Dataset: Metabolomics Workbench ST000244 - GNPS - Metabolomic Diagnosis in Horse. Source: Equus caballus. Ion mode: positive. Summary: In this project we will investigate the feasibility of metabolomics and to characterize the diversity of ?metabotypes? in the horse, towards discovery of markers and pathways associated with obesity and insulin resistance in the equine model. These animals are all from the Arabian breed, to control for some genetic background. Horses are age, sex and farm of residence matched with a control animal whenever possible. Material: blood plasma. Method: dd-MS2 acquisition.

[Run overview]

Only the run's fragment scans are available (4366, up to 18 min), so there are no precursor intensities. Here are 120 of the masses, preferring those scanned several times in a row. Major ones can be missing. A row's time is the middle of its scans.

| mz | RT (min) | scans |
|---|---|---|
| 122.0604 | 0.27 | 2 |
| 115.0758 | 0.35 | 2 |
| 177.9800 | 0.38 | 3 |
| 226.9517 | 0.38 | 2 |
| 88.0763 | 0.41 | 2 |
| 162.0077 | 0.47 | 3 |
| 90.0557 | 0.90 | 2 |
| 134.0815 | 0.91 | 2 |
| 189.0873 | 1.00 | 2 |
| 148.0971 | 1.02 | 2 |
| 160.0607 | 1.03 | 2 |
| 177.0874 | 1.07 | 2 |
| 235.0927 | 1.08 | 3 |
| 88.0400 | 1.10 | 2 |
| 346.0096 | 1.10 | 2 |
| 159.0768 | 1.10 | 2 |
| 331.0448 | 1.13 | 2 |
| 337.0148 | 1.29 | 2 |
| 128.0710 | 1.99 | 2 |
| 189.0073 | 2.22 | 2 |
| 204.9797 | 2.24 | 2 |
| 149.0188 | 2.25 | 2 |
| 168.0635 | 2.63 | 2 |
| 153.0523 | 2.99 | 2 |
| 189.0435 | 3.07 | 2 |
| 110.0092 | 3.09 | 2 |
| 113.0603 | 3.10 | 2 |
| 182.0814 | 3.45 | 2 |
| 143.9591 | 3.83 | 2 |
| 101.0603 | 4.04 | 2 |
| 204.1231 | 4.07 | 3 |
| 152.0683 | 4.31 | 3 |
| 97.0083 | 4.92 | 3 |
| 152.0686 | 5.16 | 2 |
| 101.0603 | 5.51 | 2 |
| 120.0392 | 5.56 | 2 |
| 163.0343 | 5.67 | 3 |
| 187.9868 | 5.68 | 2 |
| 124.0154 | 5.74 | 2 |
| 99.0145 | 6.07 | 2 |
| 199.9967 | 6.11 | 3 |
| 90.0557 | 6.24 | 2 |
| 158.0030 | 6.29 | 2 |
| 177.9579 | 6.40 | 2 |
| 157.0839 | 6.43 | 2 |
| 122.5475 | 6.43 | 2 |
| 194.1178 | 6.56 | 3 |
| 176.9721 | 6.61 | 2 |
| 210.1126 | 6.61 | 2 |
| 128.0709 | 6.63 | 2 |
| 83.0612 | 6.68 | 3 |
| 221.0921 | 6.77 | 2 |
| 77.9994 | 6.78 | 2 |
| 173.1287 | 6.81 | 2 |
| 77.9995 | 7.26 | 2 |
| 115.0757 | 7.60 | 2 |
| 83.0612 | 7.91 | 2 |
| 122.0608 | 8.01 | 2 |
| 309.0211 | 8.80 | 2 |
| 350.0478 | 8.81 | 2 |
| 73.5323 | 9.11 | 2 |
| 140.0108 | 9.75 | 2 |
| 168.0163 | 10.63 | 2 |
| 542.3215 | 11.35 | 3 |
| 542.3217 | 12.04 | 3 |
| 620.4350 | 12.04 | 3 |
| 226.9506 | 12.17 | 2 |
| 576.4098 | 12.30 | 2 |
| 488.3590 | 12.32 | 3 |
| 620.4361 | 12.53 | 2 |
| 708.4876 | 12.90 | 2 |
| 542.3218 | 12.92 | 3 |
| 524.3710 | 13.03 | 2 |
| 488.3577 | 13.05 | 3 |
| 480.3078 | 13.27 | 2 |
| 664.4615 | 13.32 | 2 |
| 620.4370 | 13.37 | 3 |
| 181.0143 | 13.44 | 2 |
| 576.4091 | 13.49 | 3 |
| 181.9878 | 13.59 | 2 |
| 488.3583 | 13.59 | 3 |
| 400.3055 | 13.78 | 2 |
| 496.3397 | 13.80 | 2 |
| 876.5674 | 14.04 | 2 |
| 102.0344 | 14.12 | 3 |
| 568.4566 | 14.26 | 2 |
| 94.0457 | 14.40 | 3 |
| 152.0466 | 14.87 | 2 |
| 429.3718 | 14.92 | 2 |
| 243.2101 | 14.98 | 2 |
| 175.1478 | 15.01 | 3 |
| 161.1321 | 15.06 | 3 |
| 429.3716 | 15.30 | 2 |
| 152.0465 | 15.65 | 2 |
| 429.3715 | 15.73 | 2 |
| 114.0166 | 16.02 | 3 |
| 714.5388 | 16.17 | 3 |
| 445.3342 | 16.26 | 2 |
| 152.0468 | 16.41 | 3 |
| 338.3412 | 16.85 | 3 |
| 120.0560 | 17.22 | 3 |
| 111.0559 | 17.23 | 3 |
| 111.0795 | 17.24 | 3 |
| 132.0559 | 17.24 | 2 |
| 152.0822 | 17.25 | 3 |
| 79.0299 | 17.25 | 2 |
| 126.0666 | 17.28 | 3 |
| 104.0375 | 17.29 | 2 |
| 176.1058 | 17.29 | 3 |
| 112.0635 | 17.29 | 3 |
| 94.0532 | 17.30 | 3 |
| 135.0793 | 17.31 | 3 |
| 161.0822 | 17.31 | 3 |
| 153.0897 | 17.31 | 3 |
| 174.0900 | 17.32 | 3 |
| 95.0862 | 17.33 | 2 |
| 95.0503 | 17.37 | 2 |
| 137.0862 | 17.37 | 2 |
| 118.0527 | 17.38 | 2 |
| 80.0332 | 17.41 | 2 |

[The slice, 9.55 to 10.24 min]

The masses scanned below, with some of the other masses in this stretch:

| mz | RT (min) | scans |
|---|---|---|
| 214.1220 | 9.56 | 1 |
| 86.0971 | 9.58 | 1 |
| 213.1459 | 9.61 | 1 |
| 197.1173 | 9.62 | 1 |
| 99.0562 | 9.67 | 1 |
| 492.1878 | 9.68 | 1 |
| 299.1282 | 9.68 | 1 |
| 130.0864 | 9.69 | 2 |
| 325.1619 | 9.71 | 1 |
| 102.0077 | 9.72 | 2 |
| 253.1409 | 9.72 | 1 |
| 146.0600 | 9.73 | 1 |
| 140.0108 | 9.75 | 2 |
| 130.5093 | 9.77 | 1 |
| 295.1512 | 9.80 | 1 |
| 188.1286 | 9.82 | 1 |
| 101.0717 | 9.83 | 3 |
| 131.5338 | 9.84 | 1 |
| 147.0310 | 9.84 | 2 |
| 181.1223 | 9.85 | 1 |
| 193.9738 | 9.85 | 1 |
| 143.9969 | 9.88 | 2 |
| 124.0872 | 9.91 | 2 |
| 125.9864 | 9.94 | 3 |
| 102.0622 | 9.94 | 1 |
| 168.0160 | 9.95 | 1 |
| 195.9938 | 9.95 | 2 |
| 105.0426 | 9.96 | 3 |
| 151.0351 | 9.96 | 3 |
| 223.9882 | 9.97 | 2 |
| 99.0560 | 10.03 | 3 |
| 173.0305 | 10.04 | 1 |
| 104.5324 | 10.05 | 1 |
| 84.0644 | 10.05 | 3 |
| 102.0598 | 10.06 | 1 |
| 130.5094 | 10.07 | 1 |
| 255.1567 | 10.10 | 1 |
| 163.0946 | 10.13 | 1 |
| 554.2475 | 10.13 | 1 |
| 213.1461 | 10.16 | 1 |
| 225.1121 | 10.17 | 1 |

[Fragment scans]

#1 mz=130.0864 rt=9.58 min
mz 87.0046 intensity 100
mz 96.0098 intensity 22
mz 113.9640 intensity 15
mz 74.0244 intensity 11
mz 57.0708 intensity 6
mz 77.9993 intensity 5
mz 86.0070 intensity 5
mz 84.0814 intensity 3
C6H12NO2+; most likely C6H11NO2 as [M+H]+. No structure assigned. Some main peaks are unassigned, so the spectrum may be mixed.

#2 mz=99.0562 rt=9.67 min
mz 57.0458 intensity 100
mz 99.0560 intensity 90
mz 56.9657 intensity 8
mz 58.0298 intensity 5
C4H7N2O+; most likely C4H6N2O as [M+H]+. No structure assigned.
Peak formulas, by exact mass:
  99.0560 = C4H7N2O+ (precursor)
  58.0298 = C2H4NO+ (loss of C2H3N)
  57.0458 = C2H5N2+ (loss of C2H2O)
Candidates for C4H6N2O [M+H]+, with the chance of each:
  3,5-dimethyl-1,2,4-oxadiazole, Cc1noc(C)n1: 0.12
  something else: 0.88

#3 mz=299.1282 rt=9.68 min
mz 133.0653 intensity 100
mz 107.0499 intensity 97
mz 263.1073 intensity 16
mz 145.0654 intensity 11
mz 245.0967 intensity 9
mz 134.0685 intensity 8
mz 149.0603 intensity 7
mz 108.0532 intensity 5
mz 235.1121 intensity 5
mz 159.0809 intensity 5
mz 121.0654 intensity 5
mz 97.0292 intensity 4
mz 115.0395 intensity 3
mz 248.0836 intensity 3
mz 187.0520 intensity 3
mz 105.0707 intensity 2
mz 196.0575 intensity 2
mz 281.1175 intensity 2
[M+H]+ of Enterolactone (C18H18O4); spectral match. c1ccc(CC2C(=O)OCC2Cc2cccc(O)c2)cc1O. (Lignans, neolignans and related compounds / Furanoid lignans).
Peak formulas, by exact mass:
  281.1175 = C18H17O3+ (loss of H2O)
  263.1073 = C18H15O2+ (loss of 2 H2O)
  245.0967 = C18H13O+ (loss of 3 H2O)
  235.1121 = C17H15O+ (loss of CH2O2 + H2O)
  159.0809 = C11H11O+
  149.0603 = C9H9O2+
  145.0654 = C10H9O+
  133.0653 = C9H9O+
  121.0654 = C8H9O+
  107.0499 = C7H7O+
  105.0707 = C8H9+

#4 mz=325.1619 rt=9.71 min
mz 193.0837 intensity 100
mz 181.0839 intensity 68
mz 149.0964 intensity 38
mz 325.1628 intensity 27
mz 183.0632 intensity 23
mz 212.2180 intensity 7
Tentative composition C15H26NaO6+.
Peak formulas, by exact mass:
  325.1628 = C15H26NaO6+ (precursor)
  193.0837 = C9H14NaO3+
  183.0632 = C7H12NaO4+
  181.0839 = C8H14NaO3+
  149.0964 = C10H13O+

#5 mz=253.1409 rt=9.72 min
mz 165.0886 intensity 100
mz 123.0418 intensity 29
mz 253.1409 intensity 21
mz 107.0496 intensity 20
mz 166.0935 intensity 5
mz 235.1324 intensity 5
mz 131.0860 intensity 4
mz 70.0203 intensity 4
Tentative composition C12H22NaO4+.
Peak formulas, by exact mass:
  253.1409 = C12H22NaO4+ (precursor)
  235.1324 = C12H20NaO3+ (loss of H2O)
  165.0886 = C8H14NaO2+ (loss of C4H8O2)
  131.0860 = C10H11+
  123.0418 = C5H8NaO2+
  107.0496 = C7H7O+
Candidates for C12H22O4 [M+Na]+, with the chance of each:
  Diisopropyl adipate, CC(C)OC(=O)CCCCC(=O)OC(C)C: 0.14
  something else: 0.86

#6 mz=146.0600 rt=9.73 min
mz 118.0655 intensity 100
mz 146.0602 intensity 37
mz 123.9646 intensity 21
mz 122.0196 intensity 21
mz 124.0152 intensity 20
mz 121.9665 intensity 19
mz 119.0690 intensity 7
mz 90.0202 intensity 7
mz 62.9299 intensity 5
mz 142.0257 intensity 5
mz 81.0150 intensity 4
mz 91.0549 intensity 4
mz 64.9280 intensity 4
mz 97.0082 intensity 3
Mass differences fit CO to 118.0655. Low-mass fragments fit 118.0655 C8H8N+. Tentative formulas, best first: C9H8NO+, score 0.33.

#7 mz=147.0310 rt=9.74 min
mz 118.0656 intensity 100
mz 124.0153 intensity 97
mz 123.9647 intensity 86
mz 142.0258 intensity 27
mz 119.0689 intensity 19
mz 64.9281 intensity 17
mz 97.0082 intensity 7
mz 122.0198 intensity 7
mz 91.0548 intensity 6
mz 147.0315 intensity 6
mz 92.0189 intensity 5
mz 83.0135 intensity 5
Unknown.

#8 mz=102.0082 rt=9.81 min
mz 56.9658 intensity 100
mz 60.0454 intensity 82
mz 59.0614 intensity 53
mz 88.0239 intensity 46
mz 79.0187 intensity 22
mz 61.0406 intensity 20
Low-mass fragments fit 79.0187 C5H3O+.

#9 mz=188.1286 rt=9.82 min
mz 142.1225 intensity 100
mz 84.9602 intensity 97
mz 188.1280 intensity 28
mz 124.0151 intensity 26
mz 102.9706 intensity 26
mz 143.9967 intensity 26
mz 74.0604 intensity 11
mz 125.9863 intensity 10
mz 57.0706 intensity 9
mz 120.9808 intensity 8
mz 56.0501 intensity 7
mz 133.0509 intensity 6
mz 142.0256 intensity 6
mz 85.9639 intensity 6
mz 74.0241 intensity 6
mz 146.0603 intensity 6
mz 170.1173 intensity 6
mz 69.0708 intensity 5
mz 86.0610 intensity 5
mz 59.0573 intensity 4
C9H18NO3+; most likely C9H17NO3 as [M+H]+. No structure assigned. Some main peaks are unassigned, so the spectrum may be mixed.

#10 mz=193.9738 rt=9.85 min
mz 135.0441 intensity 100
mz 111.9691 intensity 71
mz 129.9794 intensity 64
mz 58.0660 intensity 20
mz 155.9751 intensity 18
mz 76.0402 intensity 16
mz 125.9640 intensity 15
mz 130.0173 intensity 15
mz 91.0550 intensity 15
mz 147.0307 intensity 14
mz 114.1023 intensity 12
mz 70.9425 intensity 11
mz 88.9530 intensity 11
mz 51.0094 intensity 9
Unassigned.

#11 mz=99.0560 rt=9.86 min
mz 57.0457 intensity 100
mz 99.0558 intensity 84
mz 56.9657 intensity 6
C4H7N2O+; most likely C4H6N2O as [M+H]+. No structure assigned.
Peak formulas, by exact mass:
  99.0558 = C4H7N2O+ (precursor)
  57.0457 = C2H5N2+ (loss of C2H2O)
Candidates for C4H6N2O [M+H]+, with the chance of each:
  3,5-dimethyl-1,2,4-oxadiazole, Cc1noc(C)n1: 0.12
  something else: 0.88

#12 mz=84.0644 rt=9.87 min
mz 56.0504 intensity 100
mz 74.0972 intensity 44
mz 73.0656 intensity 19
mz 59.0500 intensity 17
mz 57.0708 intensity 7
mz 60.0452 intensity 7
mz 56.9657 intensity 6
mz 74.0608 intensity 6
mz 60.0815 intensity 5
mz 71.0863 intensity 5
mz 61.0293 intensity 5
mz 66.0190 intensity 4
No annotation.

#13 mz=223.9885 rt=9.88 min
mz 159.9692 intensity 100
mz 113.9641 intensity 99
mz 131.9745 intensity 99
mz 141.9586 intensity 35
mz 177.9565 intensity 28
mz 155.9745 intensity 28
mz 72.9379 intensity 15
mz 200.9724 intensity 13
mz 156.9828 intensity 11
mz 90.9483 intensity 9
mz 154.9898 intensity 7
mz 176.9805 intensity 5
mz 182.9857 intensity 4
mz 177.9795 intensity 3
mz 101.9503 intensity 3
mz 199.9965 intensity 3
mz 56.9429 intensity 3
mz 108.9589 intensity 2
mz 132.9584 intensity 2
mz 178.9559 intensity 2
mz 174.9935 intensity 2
Likely inorganic or metal-containing ion.

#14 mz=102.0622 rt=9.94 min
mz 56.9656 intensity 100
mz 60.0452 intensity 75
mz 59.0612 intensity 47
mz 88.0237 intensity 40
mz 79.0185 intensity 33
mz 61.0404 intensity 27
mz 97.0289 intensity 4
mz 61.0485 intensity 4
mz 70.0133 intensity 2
No annotation.

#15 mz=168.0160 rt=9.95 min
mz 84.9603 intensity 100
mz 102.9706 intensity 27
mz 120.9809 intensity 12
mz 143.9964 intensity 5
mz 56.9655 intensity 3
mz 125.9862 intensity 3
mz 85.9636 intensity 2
Likely inorganic or metal-containing ion.

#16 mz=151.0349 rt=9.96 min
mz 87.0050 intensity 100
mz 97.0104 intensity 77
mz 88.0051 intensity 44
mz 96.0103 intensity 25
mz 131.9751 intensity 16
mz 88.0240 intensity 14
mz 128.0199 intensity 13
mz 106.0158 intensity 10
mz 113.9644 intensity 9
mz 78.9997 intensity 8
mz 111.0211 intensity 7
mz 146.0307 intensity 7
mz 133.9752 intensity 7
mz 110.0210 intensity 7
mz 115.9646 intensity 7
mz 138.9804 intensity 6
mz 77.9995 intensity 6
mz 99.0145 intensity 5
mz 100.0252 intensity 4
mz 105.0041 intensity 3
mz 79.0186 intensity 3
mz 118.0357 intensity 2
Likely magnesium adduct ion: MgC5H7N2O2+.

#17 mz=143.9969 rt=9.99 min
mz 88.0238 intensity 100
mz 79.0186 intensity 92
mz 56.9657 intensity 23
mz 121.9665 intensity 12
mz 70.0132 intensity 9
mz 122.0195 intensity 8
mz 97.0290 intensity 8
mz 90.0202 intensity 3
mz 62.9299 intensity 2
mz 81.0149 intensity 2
Low-mass fragments fit 97.0290 C5H5O2+, 79.0186 C5H3O+.

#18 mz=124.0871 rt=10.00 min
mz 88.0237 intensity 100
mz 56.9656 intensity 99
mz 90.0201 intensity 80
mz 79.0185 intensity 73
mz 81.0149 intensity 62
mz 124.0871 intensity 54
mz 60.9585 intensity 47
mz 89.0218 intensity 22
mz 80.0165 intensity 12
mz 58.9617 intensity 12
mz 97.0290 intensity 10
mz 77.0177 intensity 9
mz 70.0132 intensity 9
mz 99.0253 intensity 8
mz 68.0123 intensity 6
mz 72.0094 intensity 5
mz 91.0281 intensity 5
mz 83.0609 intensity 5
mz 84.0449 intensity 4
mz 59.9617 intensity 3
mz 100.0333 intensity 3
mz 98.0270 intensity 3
Tentative composition C6H10N3+. This scan alone may not settle the call. Some main peaks are unassigned, so the spectrum may be mixed.

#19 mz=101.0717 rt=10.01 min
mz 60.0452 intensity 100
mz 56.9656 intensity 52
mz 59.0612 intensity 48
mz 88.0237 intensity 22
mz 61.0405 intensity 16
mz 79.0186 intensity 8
Mass differences fit C2H2O to 59.0612. Low-mass fragments fit 60.0452 C2H6NO+, 59.0612 C2H7N2+.

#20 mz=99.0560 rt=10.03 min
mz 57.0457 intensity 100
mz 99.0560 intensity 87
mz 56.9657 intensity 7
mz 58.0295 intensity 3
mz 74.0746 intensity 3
C4H7N2O+; most likely C4H6N2O as [M+H]+. No structure assigned.
Peak formulas, by exact mass:
  99.0560 = C4H7N2O+ (precursor)
  57.0457 = C2H5N2+ (loss of C2H2O)
Candidates for C4H6N2O [M+H]+, with the chance of each:
  3,5-dimethyl-1,2,4-oxadiazole, Cc1noc(C)n1: 0.12
  something else: 0.88

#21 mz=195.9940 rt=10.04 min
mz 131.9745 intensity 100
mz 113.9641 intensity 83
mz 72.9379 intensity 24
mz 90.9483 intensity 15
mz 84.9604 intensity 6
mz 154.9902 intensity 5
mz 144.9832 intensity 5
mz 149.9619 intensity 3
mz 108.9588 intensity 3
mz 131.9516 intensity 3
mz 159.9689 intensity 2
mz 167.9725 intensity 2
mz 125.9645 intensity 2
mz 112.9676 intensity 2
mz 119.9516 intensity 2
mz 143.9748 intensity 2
Likely inorganic or metal-containing ion.

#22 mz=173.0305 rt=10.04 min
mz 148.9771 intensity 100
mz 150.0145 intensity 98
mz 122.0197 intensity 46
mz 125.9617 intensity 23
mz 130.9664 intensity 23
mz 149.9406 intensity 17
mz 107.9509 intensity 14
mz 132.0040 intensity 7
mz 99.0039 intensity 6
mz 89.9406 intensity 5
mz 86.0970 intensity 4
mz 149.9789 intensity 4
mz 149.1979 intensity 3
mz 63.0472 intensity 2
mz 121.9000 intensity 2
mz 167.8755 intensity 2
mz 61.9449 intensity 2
Likely inorganic or metal-containing ion.

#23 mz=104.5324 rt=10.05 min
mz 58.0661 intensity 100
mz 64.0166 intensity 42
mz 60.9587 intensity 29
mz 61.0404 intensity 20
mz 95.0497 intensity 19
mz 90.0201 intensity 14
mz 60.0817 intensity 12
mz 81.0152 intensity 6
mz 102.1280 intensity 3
Unassigned.

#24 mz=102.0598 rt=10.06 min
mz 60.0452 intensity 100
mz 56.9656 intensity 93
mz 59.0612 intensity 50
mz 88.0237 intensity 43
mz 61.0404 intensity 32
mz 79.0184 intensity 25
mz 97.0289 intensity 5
Not annotated.

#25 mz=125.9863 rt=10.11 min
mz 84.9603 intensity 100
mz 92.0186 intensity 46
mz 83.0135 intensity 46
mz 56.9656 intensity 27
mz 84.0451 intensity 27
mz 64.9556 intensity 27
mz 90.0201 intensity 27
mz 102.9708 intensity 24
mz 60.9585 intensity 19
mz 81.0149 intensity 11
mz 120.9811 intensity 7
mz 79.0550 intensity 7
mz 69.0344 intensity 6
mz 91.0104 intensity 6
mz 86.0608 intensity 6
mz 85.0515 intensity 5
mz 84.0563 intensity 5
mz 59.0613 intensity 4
Likely inorganic or metal-containing ion.

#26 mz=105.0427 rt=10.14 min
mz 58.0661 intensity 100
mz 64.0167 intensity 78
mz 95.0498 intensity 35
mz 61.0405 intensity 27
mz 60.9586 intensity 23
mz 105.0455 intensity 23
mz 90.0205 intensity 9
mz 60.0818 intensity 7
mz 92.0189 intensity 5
No annotation.

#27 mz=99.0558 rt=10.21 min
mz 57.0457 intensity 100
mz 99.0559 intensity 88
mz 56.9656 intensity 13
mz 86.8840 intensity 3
C4H7N2O+; most likely C4H6N2O as [M+H]+. No structure assigned.
Peak formulas, by exact mass:
  99.0559 = C4H7N2O+ (precursor)
  57.0457 = C2H5N2+ (loss of C2H2O)
Candidates for C4H6N2O [M+H]+, with the chance of each:
  3,5-dimethyl-1,2,4-oxadiazole, Cc1noc(C)n1: 0.12
  something else: 0.88

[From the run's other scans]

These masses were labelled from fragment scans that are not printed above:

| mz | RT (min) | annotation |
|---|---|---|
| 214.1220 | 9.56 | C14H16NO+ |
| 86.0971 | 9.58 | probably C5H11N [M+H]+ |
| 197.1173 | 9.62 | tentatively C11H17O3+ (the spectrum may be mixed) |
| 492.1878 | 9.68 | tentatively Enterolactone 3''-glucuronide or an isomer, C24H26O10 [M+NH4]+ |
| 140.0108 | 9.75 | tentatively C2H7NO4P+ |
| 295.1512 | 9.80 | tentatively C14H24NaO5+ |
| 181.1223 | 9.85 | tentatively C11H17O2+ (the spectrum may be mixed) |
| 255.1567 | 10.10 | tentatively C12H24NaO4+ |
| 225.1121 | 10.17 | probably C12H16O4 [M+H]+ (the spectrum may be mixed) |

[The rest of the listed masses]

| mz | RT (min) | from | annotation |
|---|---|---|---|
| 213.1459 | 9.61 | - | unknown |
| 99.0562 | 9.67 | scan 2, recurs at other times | probably C4H6N2O [M+H]+ (perhaps background, or a peak's tail) |
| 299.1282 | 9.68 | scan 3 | putatively Enterolactone, C18H18O4 [M+H]+ |
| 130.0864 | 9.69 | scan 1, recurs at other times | probably C6H11NO2 [M+H]+ (the spectrum may be mixed) (perhaps background, or a peak's tail) |
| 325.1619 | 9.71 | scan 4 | tentatively C15H26NaO6+ |
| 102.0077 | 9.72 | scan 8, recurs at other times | unknown (perhaps background, or a peak's tail) |
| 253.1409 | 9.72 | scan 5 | tentatively C12H22NaO4+ |
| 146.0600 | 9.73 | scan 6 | unknown |
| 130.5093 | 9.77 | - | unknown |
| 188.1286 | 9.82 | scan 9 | probably C9H17NO3 [M+H]+ (the spectrum may be mixed) |
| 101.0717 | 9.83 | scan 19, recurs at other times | unknown (perhaps background, or a peak's tail) |
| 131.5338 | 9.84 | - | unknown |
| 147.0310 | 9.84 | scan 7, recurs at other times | unknown (perhaps background, or a peak's tail) |
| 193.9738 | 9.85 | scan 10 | unknown |
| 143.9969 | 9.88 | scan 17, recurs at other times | unknown (perhaps background, or a peak's tail) |
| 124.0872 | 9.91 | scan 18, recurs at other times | tentatively C6H10N3+ (the spectrum may be mixed) (perhaps background, or a peak's tail) |
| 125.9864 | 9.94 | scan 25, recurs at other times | probably an inorganic or metal-containing ion (perhaps background, or a peak's tail) |
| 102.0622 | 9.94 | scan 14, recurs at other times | unknown (perhaps background, or a peak's tail) |
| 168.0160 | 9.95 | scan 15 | probably an inorganic or metal-containing ion |
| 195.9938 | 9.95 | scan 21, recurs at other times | probably an inorganic or metal-containing ion (perhaps background, or a peak's tail) |
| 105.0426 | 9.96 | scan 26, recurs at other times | unknown (perhaps background, or a peak's tail) |
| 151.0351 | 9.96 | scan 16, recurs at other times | probably a magnesium adduct ion (perhaps background, or a peak's tail) |
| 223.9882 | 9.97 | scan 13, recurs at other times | probably an inorganic or metal-containing ion (perhaps background, or a peak's tail) |
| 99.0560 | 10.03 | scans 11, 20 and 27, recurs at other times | probably C4H6N2O [M+H]+ (perhaps background, or a peak's tail) |
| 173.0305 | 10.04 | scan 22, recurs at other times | probably an inorganic or metal-containing ion (perhaps background, or a peak's tail) |
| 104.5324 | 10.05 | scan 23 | unknown |
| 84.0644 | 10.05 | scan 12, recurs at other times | unknown (perhaps background, or a peak's tail) |
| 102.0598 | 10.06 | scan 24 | unknown |
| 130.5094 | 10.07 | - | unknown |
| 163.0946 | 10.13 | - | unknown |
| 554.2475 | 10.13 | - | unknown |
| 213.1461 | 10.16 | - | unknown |